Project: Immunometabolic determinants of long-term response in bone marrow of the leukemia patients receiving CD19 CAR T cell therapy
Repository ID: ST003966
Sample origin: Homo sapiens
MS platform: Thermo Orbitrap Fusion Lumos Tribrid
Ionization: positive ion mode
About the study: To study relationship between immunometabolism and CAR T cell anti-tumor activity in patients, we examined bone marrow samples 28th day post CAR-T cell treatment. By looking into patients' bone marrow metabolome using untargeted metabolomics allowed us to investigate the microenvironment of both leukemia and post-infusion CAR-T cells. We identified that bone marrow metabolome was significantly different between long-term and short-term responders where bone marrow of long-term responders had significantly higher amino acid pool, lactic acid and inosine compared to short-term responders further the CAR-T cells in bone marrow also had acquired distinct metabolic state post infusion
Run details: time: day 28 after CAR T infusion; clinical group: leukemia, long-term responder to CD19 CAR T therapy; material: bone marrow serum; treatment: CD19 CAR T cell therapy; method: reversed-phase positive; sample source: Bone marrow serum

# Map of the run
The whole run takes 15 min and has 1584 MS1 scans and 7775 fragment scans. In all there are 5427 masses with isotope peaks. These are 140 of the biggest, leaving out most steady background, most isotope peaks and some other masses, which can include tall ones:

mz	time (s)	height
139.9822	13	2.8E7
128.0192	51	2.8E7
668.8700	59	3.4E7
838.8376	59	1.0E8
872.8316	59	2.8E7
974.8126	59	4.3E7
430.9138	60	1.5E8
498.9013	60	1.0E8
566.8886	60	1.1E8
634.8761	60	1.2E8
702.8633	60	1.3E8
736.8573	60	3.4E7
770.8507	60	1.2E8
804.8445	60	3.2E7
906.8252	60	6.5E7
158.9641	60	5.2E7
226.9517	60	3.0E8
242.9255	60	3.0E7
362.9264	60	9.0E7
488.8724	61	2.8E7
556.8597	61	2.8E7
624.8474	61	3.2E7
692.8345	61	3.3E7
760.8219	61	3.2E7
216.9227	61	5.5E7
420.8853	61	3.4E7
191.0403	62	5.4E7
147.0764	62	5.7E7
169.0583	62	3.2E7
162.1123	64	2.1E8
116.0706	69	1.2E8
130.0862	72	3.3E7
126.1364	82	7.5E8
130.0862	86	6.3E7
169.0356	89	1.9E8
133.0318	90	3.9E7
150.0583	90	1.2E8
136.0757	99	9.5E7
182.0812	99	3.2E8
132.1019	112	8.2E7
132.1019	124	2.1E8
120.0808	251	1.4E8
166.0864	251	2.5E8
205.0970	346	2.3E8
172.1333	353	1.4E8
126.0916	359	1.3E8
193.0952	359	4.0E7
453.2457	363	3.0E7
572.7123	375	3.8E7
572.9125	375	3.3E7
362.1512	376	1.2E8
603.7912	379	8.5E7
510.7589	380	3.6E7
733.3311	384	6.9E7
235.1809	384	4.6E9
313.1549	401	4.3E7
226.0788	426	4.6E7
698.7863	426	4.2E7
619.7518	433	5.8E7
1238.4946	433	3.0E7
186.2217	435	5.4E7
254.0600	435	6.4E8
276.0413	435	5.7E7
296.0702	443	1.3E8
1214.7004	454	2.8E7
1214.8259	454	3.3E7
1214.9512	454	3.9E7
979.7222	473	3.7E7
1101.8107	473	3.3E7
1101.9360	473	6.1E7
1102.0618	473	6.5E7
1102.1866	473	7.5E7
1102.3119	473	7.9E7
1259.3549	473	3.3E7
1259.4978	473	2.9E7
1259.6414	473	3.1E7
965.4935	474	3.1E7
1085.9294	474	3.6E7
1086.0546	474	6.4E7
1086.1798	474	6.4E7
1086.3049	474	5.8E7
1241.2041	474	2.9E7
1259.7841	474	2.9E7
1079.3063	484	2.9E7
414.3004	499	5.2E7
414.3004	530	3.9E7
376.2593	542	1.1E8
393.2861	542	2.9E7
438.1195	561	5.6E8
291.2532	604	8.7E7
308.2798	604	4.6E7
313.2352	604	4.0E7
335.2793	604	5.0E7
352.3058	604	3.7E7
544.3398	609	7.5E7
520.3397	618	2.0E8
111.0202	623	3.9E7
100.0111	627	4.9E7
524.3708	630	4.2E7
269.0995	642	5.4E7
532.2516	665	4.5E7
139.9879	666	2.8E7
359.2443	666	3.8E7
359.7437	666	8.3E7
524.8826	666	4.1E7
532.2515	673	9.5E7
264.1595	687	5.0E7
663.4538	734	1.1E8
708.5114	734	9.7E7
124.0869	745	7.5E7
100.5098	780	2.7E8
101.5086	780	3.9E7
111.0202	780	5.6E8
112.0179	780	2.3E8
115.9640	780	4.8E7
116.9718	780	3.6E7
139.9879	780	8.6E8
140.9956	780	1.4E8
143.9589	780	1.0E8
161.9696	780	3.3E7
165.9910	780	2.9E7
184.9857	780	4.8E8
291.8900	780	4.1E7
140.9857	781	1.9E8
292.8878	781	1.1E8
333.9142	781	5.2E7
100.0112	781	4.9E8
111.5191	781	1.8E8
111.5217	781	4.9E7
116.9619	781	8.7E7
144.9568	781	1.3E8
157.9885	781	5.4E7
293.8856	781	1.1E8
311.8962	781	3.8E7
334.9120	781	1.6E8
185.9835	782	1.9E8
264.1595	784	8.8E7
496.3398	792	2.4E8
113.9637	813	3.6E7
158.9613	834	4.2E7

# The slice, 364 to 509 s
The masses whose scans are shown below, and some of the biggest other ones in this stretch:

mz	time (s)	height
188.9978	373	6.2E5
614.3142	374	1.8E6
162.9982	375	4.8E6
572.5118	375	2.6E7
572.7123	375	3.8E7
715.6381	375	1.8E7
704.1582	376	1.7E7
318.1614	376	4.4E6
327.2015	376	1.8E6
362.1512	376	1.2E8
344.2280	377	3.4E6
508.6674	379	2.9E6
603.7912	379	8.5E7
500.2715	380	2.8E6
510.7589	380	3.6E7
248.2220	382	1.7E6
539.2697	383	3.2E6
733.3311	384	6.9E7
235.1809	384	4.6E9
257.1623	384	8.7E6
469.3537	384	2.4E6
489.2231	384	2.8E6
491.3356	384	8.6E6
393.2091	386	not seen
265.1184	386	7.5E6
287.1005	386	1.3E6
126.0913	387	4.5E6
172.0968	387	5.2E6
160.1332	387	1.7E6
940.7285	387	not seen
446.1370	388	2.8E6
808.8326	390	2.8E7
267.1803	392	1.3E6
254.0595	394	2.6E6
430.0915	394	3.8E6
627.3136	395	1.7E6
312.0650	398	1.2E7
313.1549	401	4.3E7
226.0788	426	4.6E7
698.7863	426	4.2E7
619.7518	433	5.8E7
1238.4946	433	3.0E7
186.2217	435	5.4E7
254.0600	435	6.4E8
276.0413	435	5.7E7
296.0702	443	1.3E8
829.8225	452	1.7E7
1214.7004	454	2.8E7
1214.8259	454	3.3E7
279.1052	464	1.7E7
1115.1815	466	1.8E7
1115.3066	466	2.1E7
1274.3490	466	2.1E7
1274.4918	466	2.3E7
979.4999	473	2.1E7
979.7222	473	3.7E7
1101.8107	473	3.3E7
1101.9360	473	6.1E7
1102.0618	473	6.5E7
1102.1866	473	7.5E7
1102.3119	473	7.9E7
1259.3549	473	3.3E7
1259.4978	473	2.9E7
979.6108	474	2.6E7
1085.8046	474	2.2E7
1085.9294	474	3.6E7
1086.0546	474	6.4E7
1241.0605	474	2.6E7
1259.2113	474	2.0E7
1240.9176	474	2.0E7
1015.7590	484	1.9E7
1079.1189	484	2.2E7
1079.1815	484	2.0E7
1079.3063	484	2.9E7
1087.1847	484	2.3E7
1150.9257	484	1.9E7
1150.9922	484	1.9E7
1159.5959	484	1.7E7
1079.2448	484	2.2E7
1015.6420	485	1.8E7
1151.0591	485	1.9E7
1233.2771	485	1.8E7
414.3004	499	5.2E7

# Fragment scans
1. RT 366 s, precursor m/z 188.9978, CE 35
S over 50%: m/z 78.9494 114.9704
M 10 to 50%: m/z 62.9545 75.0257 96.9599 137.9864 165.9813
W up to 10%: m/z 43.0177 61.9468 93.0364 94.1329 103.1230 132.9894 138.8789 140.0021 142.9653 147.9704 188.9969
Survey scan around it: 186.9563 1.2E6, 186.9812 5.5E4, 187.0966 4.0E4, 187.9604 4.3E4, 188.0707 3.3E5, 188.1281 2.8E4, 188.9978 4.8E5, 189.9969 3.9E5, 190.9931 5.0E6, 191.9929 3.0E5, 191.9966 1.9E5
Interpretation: Likely inorganic or metal-containing ion. (p = 0.65)

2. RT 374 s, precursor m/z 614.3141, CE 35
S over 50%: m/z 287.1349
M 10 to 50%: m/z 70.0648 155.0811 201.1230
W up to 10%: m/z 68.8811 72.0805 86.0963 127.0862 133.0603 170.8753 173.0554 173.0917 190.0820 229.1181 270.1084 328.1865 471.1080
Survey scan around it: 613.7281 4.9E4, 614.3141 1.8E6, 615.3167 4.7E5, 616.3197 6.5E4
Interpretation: Ion formula C26H44N7O10+; adduct and structure open. (p = 0.98).
Peak assignments: 287.1349 = C11H19N4O5+; 201.1230 = C9H17N2O3+; 190.0820 = C6H12N3O4+; 155.0811 = C7H11N2O2+; 133.0603 = C4H9N2O3+; 127.0862 = C6H11N2O+; 72.0805 = C4H10N+; 70.0648 = C4H8N+

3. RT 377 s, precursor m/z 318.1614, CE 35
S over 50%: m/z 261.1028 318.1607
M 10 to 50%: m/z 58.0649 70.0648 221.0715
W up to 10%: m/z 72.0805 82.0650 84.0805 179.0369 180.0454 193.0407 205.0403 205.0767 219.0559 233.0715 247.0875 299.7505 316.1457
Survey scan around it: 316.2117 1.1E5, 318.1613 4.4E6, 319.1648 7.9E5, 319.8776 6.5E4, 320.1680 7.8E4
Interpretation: Ion formula C17H21FN3O2+; adduct and structure open. Possibly formed in the source. (p = 0.99).
Peak assignments: 318.1607 = precursor; 261.1028 = C14H14FN2O2+ (C3H7N lost); 247.0875 = C13H12FN2O2+ (C4H9N lost); 221.0715 = C11H10FN2O2+ (C6H11N lost); 219.0559 = C11H8FN2O2+ (C6H13N lost); 205.0767 = C11H10FN2O+; 205.0403 = C10H6FN2O2+; 84.0805 = C5H10N+; 82.0650 = C5H8N+; 72.0805 = C4H10N+; 70.0648 = C4H8N+; 58.0649 = C3H8N+

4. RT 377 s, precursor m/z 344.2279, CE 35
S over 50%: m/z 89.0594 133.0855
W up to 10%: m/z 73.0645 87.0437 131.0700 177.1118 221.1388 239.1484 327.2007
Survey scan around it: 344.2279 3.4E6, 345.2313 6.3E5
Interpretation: Tentatively heptaethylene glycol, OCCOCCOCCOCCOCCOCCOCCO (C14H30O8, [M+NH4]+). (p = 0.51). Likely class: Organooxygen compounds.
Ranked candidates for C14H30O8 [M+NH4]+: heptaethylene glycol, OCCOCCOCCOCCOCCOCCOCCO (51%); not listed (49%)
Peak assignments: 327.2007 = C14H31O8+ (NH3 lost); 177.1118 = C8H17O4+; 133.0855 = C6H13O3+; 89.0594 = C4H9O2+

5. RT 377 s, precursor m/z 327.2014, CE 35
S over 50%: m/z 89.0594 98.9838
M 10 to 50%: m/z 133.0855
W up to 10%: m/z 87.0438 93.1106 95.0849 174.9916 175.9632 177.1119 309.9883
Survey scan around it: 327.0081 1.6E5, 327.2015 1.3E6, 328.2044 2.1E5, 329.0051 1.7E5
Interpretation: Elutes with scan 4, and the two masses fit one molecule, C14H30O8, as [M+NH4]+ there and [M+H]+ here. [M+H]+ of C14H30O8: heptaethylene glycol, OCCOCCOCCOCCOCCOCCOCCO. (p = 0.95).
Ranked candidates for C14H30O8 [M+H]+: heptaethylene glycol, OCCOCCOCCOCCOCCOCCOCCO (95%); not listed (5%)
Peak assignments: 177.1119 = C8H17O4+ (*CCOCCOCCOCCO); 133.0855 = C6H13O3+ (*CCOCCOCCO); 89.0594 = C4H9O2+ (*CCOCCO); 87.0438 = C4H7O2+

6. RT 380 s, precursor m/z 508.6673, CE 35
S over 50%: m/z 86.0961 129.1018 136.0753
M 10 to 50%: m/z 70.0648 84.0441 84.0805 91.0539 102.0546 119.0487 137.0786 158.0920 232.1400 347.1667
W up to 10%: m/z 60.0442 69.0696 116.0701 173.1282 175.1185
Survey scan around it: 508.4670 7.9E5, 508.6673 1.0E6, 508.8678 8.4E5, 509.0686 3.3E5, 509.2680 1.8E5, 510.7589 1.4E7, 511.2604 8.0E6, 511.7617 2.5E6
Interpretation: Low-mass fragments fit 173.1282 C8H17N2O2+, 158.0920 C6H12N3O2+, 136.0753 C8H10NO+, 129.1018 C6H13N2O+, 116.0701 C5H10NO2+, 102.0546 C4H8NO2+, 91.0539 C7H7+, 86.0961 C5H12N+, 84.0805 C5H10N+, 84.0441 C4H6NO+, 70.0648 C4H8N+, 69.0696 C5H9+, 60.0442 C2H6NO+. Often a marker: 136.0753 (tyrosine immonium), 86.0961 (leucine or isoleucine immonium), 84.0805 (lysine or pipecolate immonium); isomers are possible. The spectrum may be mixed.

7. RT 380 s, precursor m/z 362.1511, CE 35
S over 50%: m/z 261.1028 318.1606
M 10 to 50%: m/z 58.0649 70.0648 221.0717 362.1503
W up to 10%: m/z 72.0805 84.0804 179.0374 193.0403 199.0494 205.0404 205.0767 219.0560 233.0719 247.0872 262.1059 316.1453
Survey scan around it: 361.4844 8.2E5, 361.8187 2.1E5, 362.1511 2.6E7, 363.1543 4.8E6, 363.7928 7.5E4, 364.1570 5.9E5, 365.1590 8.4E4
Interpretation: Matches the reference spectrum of Levofloxacin. Formula C18H20FN3O4, ion [M+H]+, structure CC1COc2c(N3CCN(C)CC3)c(F)cc3c(=O)c(C(=O)O)cn1c23.
Peak assignments: 362.1503 = precursor; 318.1606 = C17H21FN3O2+ (CO2 lost); 316.1453 = C17H19FN3O2+ (CH2O2 lost); 261.1028 = C14H14FN2O2+; 247.0872 = C13H12FN2O2+; 233.0719 = C12H10FN2O2+; 221.0717 = C11H10FN2O2+; 219.0560 = C11H8FN2O2+; 205.0767 = C11H10FN2O+; 205.0404 = C10H6FN2O2+; 199.0494 = C11H7N2O2+; 193.0403 = C9H6FN2O2+; 84.0804 = C5H10N+; 72.0805 = C4H10N+; 70.0648 = C4H8N+; 58.0649 = C3H8N+

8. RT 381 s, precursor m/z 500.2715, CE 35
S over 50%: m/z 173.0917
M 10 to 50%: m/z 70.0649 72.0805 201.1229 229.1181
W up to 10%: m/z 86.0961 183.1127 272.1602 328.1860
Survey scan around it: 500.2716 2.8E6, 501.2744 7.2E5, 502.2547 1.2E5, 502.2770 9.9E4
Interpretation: C22H38N5O8+; most likely C22H37N5O8 as [M+H]+. No structure assigned. (p = 1.00).
Ranked candidates for C22H37N5O8 [M+H]+: CC(C)CC(NC(=O)C(N)CC(=O)O)C(=O)NC(C(=O)N1CCCC1C(=O)NCC(=O)O)C(C)C (in silico) (6%); CC(C)CC(N)C(=O)NC(CC(=O)O)C(=O)NC(C(=O)N1CCCC1C(=O)NCC(=O)O)C(C)C (in silico) (4%); not listed (90%)
Peak assignments: 328.1860 = C15H26N3O5+; 229.1181 = C10H17N2O4+; 201.1229 = C9H17N2O3+; 173.0917 = C7H13N2O3+; 72.0805 = C4H10N+; 70.0649 = C4H8N+

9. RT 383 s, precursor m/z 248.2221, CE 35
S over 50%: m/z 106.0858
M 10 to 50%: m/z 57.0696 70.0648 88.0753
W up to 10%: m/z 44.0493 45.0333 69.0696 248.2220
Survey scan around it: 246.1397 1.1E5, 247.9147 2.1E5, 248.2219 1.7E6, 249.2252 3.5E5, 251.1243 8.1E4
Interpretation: Ion formula C13H30NO3+; adduct and structure open. (p = 0.99).
Peak assignments: 248.2220 = precursor; 106.0858 = C4H12NO2+; 88.0753 = C4H10NO+; 70.0648 = C4H8N+; 57.0696 = C4H9+

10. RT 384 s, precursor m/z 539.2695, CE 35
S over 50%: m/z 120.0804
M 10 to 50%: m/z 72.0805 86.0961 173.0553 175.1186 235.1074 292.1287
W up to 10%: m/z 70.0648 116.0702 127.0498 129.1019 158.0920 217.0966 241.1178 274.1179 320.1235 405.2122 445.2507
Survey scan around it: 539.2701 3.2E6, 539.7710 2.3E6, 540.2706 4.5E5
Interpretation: Formula only (level 4): C23H37F3N4O7, [M+H]+.
Peak assignments: 320.1235 = C12H19FN3O6+; 274.1179 = C14H16N3O3+; 217.0966 = C12H13N2O2+; 175.1186 = C6H15N4O2+; 173.0553 = C6H9N2O4+; 158.0920 = C6H12N3O2+; 129.1019 = C6H13N2O+; 120.0804 = C8H10N+; 116.0702 = C5H10NO2+; 86.0961 = C5H12N+; 72.0805 = C4H10N+; 70.0648 = C4H8N+

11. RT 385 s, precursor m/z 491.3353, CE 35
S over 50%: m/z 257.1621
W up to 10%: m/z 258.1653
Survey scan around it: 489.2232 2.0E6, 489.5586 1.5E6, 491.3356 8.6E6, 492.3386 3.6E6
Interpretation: C28H44N4NaO2+; most likely C14H22N2O as [2M+Na]+. No structure assigned. Another ion of the same compound would help confirm this. (p = 0.92).
Peak assignments: 257.1621 = C14H22N2NaO+

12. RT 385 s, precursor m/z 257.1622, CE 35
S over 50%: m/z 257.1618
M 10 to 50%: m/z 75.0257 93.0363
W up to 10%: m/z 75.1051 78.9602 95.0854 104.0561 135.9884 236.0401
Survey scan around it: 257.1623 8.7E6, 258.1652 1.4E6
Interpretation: Elutes with scan 11, and the two masses fit one molecule, C14H22N2O, as [2M+Na]+ there and [M+Na]+ here. So this ion is probably C14H22N2NaO+.

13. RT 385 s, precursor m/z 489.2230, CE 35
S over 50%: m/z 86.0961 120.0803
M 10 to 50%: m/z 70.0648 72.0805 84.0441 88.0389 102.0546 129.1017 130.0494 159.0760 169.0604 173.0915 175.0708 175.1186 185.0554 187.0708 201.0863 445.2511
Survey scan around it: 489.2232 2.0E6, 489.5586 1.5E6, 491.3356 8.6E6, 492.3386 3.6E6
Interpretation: Low-mass fragments fit 173.0915 C7H13N2O3+, 169.0604 C7H9N2O3+, 159.0760 C6H11N2O3+, 130.0494 C5H8NO3+, 129.1017 C6H13N2O+, 120.0803 C8H10N+, 102.0546 C4H8NO2+, 88.0389 C3H6NO2+, 86.0961 C5H12N+, 84.0441 C4H6NO+, 72.0805 C4H10N+, 70.0648 C4H8N+. Often a marker: 120.0803 (phenylalanine immonium), 86.0961 (leucine or isoleucine immonium), 84.0441 (glutamate or glutamine fragment); isomers are possible. Formula candidates: C25H33N2O8+ 0.47.

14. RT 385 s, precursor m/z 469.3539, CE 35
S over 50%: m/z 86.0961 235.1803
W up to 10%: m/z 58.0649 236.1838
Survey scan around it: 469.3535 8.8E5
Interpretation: Elutes with scan 11, and together they fit one molecule, C14H22N2O, as [2M+Na]+ there and [2M+H]+ here. The ion is then C28H45N4O2+.
Peak assignments: 235.1803 = C14H23N2O+; 86.0961 = C5H12N+

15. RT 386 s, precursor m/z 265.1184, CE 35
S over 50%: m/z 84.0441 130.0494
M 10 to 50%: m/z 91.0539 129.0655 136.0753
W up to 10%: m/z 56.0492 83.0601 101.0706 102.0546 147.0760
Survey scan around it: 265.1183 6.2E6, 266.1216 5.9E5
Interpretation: C13H16N2O4, seen as [M+H]+. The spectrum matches Phenylacetylglutamine, C(CCC(=N)O)(N=C(O)Cc1ccccc1)C(=O)O (MSI level 2). A positional isomer or stereoisomer could give the same spectrum.
Peak assignments: 147.0760 = C5H11N2O3+; 136.0753 = C8H10NO+ (*N=C(O)Cc1ccccc1); 130.0494 = C5H8NO3+ (*C(CCC(=N)O)C(=O)O); 129.0655 = C5H9N2O2+; 102.0546 = C4H8NO2+; 101.0706 = C4H9N2O+; 91.0539 = C7H7+ benzyl/tropylium; 84.0441 = C4H6NO+; 83.0601 = C4H7N2+; 56.0492 = C3H6N+

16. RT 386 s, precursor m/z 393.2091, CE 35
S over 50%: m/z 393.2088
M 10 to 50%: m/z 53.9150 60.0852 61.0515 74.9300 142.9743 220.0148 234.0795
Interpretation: Ion formula C16H34NaO9+; adduct and structure open. Another ion of the same compound would help confirm this.

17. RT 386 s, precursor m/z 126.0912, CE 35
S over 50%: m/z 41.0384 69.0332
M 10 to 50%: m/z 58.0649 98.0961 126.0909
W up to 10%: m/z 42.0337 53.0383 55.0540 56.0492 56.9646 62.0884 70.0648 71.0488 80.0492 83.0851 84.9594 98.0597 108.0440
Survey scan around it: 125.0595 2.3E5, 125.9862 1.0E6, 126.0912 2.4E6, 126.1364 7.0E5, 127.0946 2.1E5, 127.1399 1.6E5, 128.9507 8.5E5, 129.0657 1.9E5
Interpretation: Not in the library, but it fragments like N-Vinyl-2-pyrrolidone (C=CN1CCCC1=O) offset by +14.0157 = +CH2. That gives C7H11NO ([M+H]+). Reads as one more CH2 (methylated form or homolog). The scaffold is a hypothesis.
Peak assignments: 126.0909 = precursor; 98.0961 = C6H12N+ (CO lost); 83.0851 = C6H11+ (HNCO lost); 70.0648 = C4H8N+ (C3H4O lost); 69.0332 = C4H5O+ (C3H7N lost); 58.0649 = C3H8N+ (C4H4O lost); 56.0492 = C3H6N+ (C4H6O lost); 55.0540 = C4H7+ (C3H5NO lost); 42.0337 = C2H4N+ (C5H8O lost); 41.0384 = C3H5+ (C4H7NO lost)

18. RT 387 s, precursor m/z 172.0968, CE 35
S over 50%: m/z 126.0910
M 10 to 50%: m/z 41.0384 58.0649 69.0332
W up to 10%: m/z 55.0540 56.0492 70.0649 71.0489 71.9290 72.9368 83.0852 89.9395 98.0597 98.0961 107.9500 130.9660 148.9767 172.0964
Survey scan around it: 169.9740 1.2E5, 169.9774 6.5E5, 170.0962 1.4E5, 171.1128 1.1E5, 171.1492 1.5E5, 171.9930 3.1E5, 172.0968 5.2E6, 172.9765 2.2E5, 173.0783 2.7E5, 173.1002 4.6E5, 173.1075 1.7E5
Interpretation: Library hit: Levetiracetam acid; C8H13NO3; [M+H]+; O=C(O)C(CC)N1CCCC1=O. Isomers are not excluded.
Peak assignments: 172.0964 = precursor; 126.0910 = C7H12NO+ (CH2O2 lost); 98.0961 = C6H12N+ (C2H2O3 lost); 98.0597 = C5H8NO+ (C3H6O2 lost); 83.0852 = C6H11+ (C2H3NO3 lost); 71.0489 = C4H7O+; 70.0649 = C4H8N+ pyrrolinium (proline/pyrrolidine immonium); 69.0332 = C4H5O+; 58.0649 = C3H8N+; 56.0492 = C3H6N+; 55.0540 = C4H7+; 41.0384 = C3H5+

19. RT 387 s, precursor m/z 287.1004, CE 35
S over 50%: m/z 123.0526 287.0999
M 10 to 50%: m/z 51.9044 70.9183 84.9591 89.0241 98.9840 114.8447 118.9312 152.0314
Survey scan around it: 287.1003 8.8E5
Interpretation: Comes out with scan 15, and together they fit one molecule, C13H16N2O4, as [M+H]+ there and [M+Na]+ here. That would make the ion C13H16N2NaO4+.
Ranked candidates for C13H16N2O4 [M+Na]+: Phenylacetylglutamine, NC(=O)CCC(NC(=O)Cc1ccccc1)C(=O)O (48%); not listed (52%)
Peak assignments: 287.0999 = precursor; 152.0314 = C5H7NNaO3+; 123.0526 = C4H8N2NaO+

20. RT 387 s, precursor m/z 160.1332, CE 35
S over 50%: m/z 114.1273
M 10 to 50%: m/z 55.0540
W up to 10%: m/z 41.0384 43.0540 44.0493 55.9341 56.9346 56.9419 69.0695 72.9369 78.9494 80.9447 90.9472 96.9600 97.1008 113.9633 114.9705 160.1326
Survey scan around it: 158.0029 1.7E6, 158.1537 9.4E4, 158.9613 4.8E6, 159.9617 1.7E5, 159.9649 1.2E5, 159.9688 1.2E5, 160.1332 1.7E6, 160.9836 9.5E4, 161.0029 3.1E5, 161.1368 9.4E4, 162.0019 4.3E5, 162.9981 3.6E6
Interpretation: Ion formula C8H18NO2+; adduct and structure open. (p = 1.00).
Peak assignments: 160.1326 = precursor; 114.1273 = C7H16N+ (CH2O2 lost); 97.1008 = C7H13+ (CH5NO2 lost); 69.0695 = C5H9+ (C3H9NO2 lost); 55.0540 = C4H7+; 43.0540 = C3H7+; 41.0384 = C3H5+

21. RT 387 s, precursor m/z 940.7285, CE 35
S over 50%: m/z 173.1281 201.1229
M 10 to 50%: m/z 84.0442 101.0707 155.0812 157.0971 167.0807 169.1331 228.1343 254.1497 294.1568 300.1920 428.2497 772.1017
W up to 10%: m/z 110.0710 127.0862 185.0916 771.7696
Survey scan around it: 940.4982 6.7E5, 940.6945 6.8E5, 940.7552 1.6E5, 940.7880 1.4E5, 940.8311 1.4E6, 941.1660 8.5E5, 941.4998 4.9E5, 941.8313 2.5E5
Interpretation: Low-mass fragments fit 173.1281 C8H17N2O2+, 169.1331 C9H17N2O+, 167.0807 C8H11N2O2+, 157.0971 C7H13N2O2+, 155.0812 C7H11N2O2+, 127.0862 C6H11N2O+, 110.0710 C5H8N3+, 101.0707 C4H9N2O+, 84.0442 C4H6NO+.

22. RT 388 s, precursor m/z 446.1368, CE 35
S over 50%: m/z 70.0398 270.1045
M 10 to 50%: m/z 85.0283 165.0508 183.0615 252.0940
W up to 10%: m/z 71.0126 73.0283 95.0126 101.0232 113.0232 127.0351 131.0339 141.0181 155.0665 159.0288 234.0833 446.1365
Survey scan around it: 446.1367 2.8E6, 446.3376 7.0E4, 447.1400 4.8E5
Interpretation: C18H22F2N3O8+; most likely C18H21F2N3O8 as [M+H]+. No structure assigned. (p = 0.89).
Ranked candidates for C18H21F2N3O8 [M+H]+: CC(OC1OC(C(=O)O)C(O)C(O)C1O)C(O)(Cn1cncn1)c1ccc(F)cc1F (in silico) (8%); CC(OC1OC(C(=O)O)C(O)C(O)C1O)C(O)(Cn1cncn1)c1cc(F)ccc1F (in silico) (5%); CC(O)C(Cn1cncn1)(OC1OC(C(=O)O)C(O)C(O)C1O)c1ccc(F)cc1F (in silico) (4%); not listed (83%)
Peak assignments: 446.1365 = precursor; 270.1045 = C12H14F2N3O2+; 252.0940 = C12H12F2N3O+; 85.0283 = C4H5O2+; 73.0283 = C3H5O2+; 71.0126 = C3H3O2+

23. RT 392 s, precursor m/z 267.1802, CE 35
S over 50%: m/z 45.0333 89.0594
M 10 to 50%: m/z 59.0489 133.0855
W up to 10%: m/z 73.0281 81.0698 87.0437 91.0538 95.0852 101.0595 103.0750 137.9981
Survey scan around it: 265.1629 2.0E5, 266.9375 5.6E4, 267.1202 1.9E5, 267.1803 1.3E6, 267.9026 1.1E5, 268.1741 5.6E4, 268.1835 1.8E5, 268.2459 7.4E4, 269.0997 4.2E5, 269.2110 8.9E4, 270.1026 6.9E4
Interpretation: C12H27O6+; most likely C12H26O6 as [M+H]+. No structure assigned. (p = 0.98). Likely class: Organooxygen compounds.
Peak assignments: 133.0855 = C6H13O3+; 103.0750 = C5H11O2+; 89.0594 = C4H9O2+; 73.0281 = C3H5O2+; 59.0489 = C3H7O+; 45.0333 = C2H5O+

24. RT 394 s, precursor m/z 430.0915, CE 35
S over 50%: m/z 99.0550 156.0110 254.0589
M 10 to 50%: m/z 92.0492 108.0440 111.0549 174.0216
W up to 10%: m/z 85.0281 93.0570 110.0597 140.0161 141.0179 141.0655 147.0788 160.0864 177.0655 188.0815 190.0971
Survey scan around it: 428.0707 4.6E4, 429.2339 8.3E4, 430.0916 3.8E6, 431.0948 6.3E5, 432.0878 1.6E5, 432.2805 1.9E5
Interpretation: Likely Cc1cc(N(C2OC(C(=O)O)C(O)C(O)C2O)S(=O)(=O)c2ccc(N)cc2)no1 (C16H19N3O9S, [M+H]+). (p = 0.72).
Ranked candidates for C16H19N3O9S [M+H]+: Cc1cc(N(C2OC(C(=O)O)C(O)C(O)C2O)S(=O)(=O)c2ccc(N)cc2)no1 (72%); Cc1cc(N(C(=O)C2OC(O)C(O)C(O)C2O)S(=O)(=O)c2ccc(N)cc2)no1 (4%); not listed (24%)
Peak assignments: 254.0589 = C10H12N3O3S+ (*N(c1cc(C)on1)S(=O)(=O)c1ccc(N)cc1); 188.0815 = C10H10N3O+; 174.0216 = C6H8NO3S+; 160.0864 = C9H10N3+; 156.0110 = C6H6NO2S+ (*S(=O)(=O)c1ccc(N)cc1); 141.0655 = C6H9N2O2+; 140.0161 = C6H6NOS+; 111.0549 = C5H7N2O+; 108.0440 = C6H6NO+; 99.0550 = C4H7N2O+; 92.0492 = C6H6N+ (*c1ccc(N)cc1)

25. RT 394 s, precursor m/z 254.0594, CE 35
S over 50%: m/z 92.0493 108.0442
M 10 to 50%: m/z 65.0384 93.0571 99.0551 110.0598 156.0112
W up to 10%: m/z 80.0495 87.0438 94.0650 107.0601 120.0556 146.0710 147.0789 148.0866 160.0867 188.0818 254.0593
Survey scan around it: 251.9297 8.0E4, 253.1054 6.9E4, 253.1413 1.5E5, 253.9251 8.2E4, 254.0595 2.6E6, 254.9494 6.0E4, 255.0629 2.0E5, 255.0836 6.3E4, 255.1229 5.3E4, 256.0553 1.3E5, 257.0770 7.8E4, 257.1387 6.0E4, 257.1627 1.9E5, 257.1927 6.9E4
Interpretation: Comes out with scan 24, whose fragments include this mass, so it may be a piece formed before the scan. Without that clue: Ion formula C10H12N3O3S+; adduct and structure open. (p = 1.00).
Peak assignments: 254.0593 = precursor; 160.0867 = C9H10N3+ (CH2O3S lost); 156.0112 = C6H6NO2S+ (C4H6N2O lost); 110.0598 = C6H8NO+; 108.0442 = C6H6NO+; 107.0601 = C6H7N2+; 99.0551 = C4H7N2O+; 93.0571 = C6H7N+•; 92.0493 = C6H6N+; 87.0438 = C4H7O2+; 65.0384 = C5H5+

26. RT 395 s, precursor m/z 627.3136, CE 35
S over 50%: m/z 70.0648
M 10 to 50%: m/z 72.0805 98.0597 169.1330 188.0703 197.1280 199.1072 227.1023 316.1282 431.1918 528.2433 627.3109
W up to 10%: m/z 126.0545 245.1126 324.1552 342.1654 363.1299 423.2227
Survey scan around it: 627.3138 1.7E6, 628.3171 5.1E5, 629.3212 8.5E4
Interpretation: C31H43N6O8+; most likely C31H42N6O8 as [M+H]+. No structure assigned. (p = 0.98).
Ranked candidates for C31H42N6O8 [M+H]+: CC(C)C(N)C(=O)N1CCCC1C(=O)N1CCCC1C(=O)NC(CCC(=O)O)C(=O)NC(Cc1c[nH]c2ccccc12)C(=O)O (in silico) (21%); not listed (79%)
Peak assignments: 627.3109 = precursor; 528.2433 = C26H34N5O7+ (C5H9NO lost); 431.1918 = C21H27N4O6+; 423.2227 = C20H31N4O6+; 342.1654 = C15H24N3O6+; 324.1552 = C15H22N3O5+; 316.1282 = C16H18N3O4+; 245.1126 = C10H17N2O5+; 199.1072 = C9H15N2O3+; 197.1280 = C10H17N2O2+; 188.0703 = C11H10NO2+; 169.1330 = C9H17N2O+; 126.0545 = C6H8NO2+; 98.0597 = C5H8NO+; 72.0805 = C4H10N+; 70.0648 = C4H8N+

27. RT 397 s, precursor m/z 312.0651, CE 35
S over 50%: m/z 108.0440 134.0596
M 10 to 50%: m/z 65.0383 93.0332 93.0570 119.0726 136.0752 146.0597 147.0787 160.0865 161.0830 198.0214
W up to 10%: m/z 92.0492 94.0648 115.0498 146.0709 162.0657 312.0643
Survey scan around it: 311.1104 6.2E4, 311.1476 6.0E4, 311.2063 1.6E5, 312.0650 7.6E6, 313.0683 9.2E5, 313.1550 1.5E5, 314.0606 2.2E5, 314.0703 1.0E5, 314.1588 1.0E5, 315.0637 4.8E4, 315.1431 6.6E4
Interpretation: [M+H]+ of C12H13N3O5S; a weak lead is N4-acetyl-5-hydroxysulfamethoxazole*, CC(=O)Nc1ccc(S(=O)(=O)Nc2cc(CO)on2)cc1 or something close to it. (p = 0.52).
Ranked candidates for C12H13N3O5S [M+H]+: N4-acetyl-5-hydroxysulfamethoxazole*, CC(=O)Nc1ccc(S(=O)(=O)Nc2cc(CO)on2)cc1 (37%); not listed (63%)
Peak assignments: 312.0643 = precursor; 198.0214 = C8H8NO3S+; 162.0657 = C8H8N3O+; 161.0830 = C10H11NO+•; 160.0865 = C9H10N3+; 147.0787 = C8H9N3+•; 146.0709 = C8H8N3+; 146.0597 = C9H8NO+; 136.0752 = C8H10NO+; 134.0596 = C8H8NO+; 119.0726 = C8H9N+•; 115.0498 = C4H7N2O2+; 108.0440 = C6H6NO+; 94.0648 = C6H8N+; 93.0570 = C6H7N+•; 93.0332 = C6H5O+; 92.0492 = C6H6N+; 65.0383 = C5H5+

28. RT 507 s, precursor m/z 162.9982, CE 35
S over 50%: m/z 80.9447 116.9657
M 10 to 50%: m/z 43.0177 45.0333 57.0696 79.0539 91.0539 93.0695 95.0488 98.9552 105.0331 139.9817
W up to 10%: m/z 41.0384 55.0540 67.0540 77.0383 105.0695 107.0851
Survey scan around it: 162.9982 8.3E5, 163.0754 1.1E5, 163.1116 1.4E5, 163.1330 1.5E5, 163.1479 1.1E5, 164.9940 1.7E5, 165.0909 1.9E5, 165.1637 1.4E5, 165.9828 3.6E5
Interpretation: Likely inorganic or metal-containing ion. (p = 0.80)

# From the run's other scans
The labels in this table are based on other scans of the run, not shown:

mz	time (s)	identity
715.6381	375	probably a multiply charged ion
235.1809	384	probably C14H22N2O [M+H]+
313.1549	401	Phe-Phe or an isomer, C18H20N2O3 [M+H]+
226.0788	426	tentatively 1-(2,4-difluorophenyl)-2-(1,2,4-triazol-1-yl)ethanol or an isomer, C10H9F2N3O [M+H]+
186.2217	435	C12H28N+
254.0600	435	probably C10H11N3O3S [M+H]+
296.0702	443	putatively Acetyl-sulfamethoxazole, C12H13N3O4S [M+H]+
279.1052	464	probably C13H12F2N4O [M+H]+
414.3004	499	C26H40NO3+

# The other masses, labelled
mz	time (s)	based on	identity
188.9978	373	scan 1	probably an inorganic or metal-containing ion
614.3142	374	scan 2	C26H44N7O10+
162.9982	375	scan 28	probably an inorganic or metal-containing ion
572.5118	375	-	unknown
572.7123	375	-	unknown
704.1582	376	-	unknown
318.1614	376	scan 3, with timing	C17H21FN3O2+, probably an in-source fragment of the molecule that gives 362.1512 (putatively Levofloxacin)
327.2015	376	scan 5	heptaethylene glycol, C14H30O8 [M+H]+, usually a lab contaminant
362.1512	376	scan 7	putatively Levofloxacin, C18H20FN3O4 [M+H]+
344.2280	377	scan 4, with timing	probably [M+NH4]+ of the molecule that gives 327.2015 (heptaethylene glycol), usually a lab contaminant
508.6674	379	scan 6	unknown
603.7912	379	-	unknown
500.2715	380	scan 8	probably C22H37N5O8 [M+H]+
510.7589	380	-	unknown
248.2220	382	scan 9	C13H30NO3+
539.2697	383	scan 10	probably C23H37F3N4O7 [M+H]+
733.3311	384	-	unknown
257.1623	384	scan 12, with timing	probably [M+Na]+ of the molecule that gives 235.1809 (C14H22N2O)
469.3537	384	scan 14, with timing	probably [2M+H]+ of the molecule that gives 235.1809 (C14H22N2O)
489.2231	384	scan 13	unknown
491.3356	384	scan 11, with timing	probably [2M+Na]+ of the molecule that gives 235.1809 (C14H22N2O)
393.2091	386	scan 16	probably C16H34NaO9+ (not in the survey scan, so doubtful)
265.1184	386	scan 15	putatively Phenylacetylglutamine, C13H16N2O4 [M+H]+
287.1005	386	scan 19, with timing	probably [M+Na]+ of the molecule that gives 265.1184 (putatively Phenylacetylglutamine)
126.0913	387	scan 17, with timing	C7H12NO+, probably an in-source fragment of the molecule that gives 172.0968 (putatively Levetiracetam acid)
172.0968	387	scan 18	putatively Levetiracetam acid, C8H13NO3 [M+H]+
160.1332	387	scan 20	C8H18NO2+
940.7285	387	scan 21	unknown
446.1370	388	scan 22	probably C18H21F2N3O8 [M+H]+
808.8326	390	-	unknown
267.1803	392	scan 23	probably C12H26O6 [M+H]+
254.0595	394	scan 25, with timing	C10H12N3O3S+, probably an in-source fragment of the molecule that gives 430.0915 (C16H19N3O9S)
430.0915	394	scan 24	likely Cc1cc(N(C2OC(C(=O)O)C(O)C(O)C2O)S(=O)(=O)c2ccc(N)cc2)no1, C16H19N3O9S [M+H]+
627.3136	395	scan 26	probably C31H42N6O8 [M+H]+
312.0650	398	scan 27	probably C12H13N3O5S [M+H]+
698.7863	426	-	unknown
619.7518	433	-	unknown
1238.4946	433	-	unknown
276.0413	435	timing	probably [M+Na]+ of the molecule that gives 254.0600 (C10H11N3O3S)
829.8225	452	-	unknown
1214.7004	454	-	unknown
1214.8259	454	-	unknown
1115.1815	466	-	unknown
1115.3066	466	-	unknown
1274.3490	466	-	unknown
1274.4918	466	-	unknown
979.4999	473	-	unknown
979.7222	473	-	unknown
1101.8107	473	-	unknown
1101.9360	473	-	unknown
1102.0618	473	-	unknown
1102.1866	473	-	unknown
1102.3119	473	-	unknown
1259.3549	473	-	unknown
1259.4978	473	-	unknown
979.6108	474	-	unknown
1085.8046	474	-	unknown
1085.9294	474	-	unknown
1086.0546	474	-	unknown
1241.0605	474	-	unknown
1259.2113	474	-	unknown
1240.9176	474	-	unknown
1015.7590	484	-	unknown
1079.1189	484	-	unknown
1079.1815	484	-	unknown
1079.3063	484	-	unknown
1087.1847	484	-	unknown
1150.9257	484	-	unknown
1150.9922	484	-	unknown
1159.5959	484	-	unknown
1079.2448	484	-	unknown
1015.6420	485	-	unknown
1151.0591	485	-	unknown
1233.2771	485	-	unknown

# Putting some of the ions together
- At 376 s, 2 masses probably come from one molecule, putatively Levofloxacin (C18H20FN3O4): 362.1512 [M+H]+ and 318.1614 fragment.
- At 376 s, 2 masses probably come from one molecule, heptaethylene glycol (C14H30O8), usually a lab contaminant: 327.2015 [M+H]+ and 344.2280 [M+NH4]+.
- At 384 s, 4 masses probably come from one molecule, C14H22N2O: 235.1809 [M+H]+, 257.1623 [M+Na]+, 469.3537 [2M+H]+ and 491.3356 [2M+Na]+.
- At 386 s, 2 masses probably come from one molecule, putatively Phenylacetylglutamine (C13H16N2O4): 265.1184 [M+H]+ and 287.1005 [M+Na]+.
- At 387 s, 2 masses probably come from one molecule, putatively Levetiracetam acid (C8H13NO3): 172.0968 [M+H]+ and 126.0913 fragment.
- At 394 s, 2 masses probably come from one molecule, likely Cc1cc(N(C2OC(C(=O)O)C(O)C(O)C2O)S(=O)(=O)c2ccc(N)cc2)no1 (C16H19N3O9S): 430.0915 [M+H]+ and 254.0595 fragment.
- At 435 s, 2 masses probably come from one molecule, C10H11N3O3S: 254.0600 [M+H]+ and 276.0413 [M+Na]+.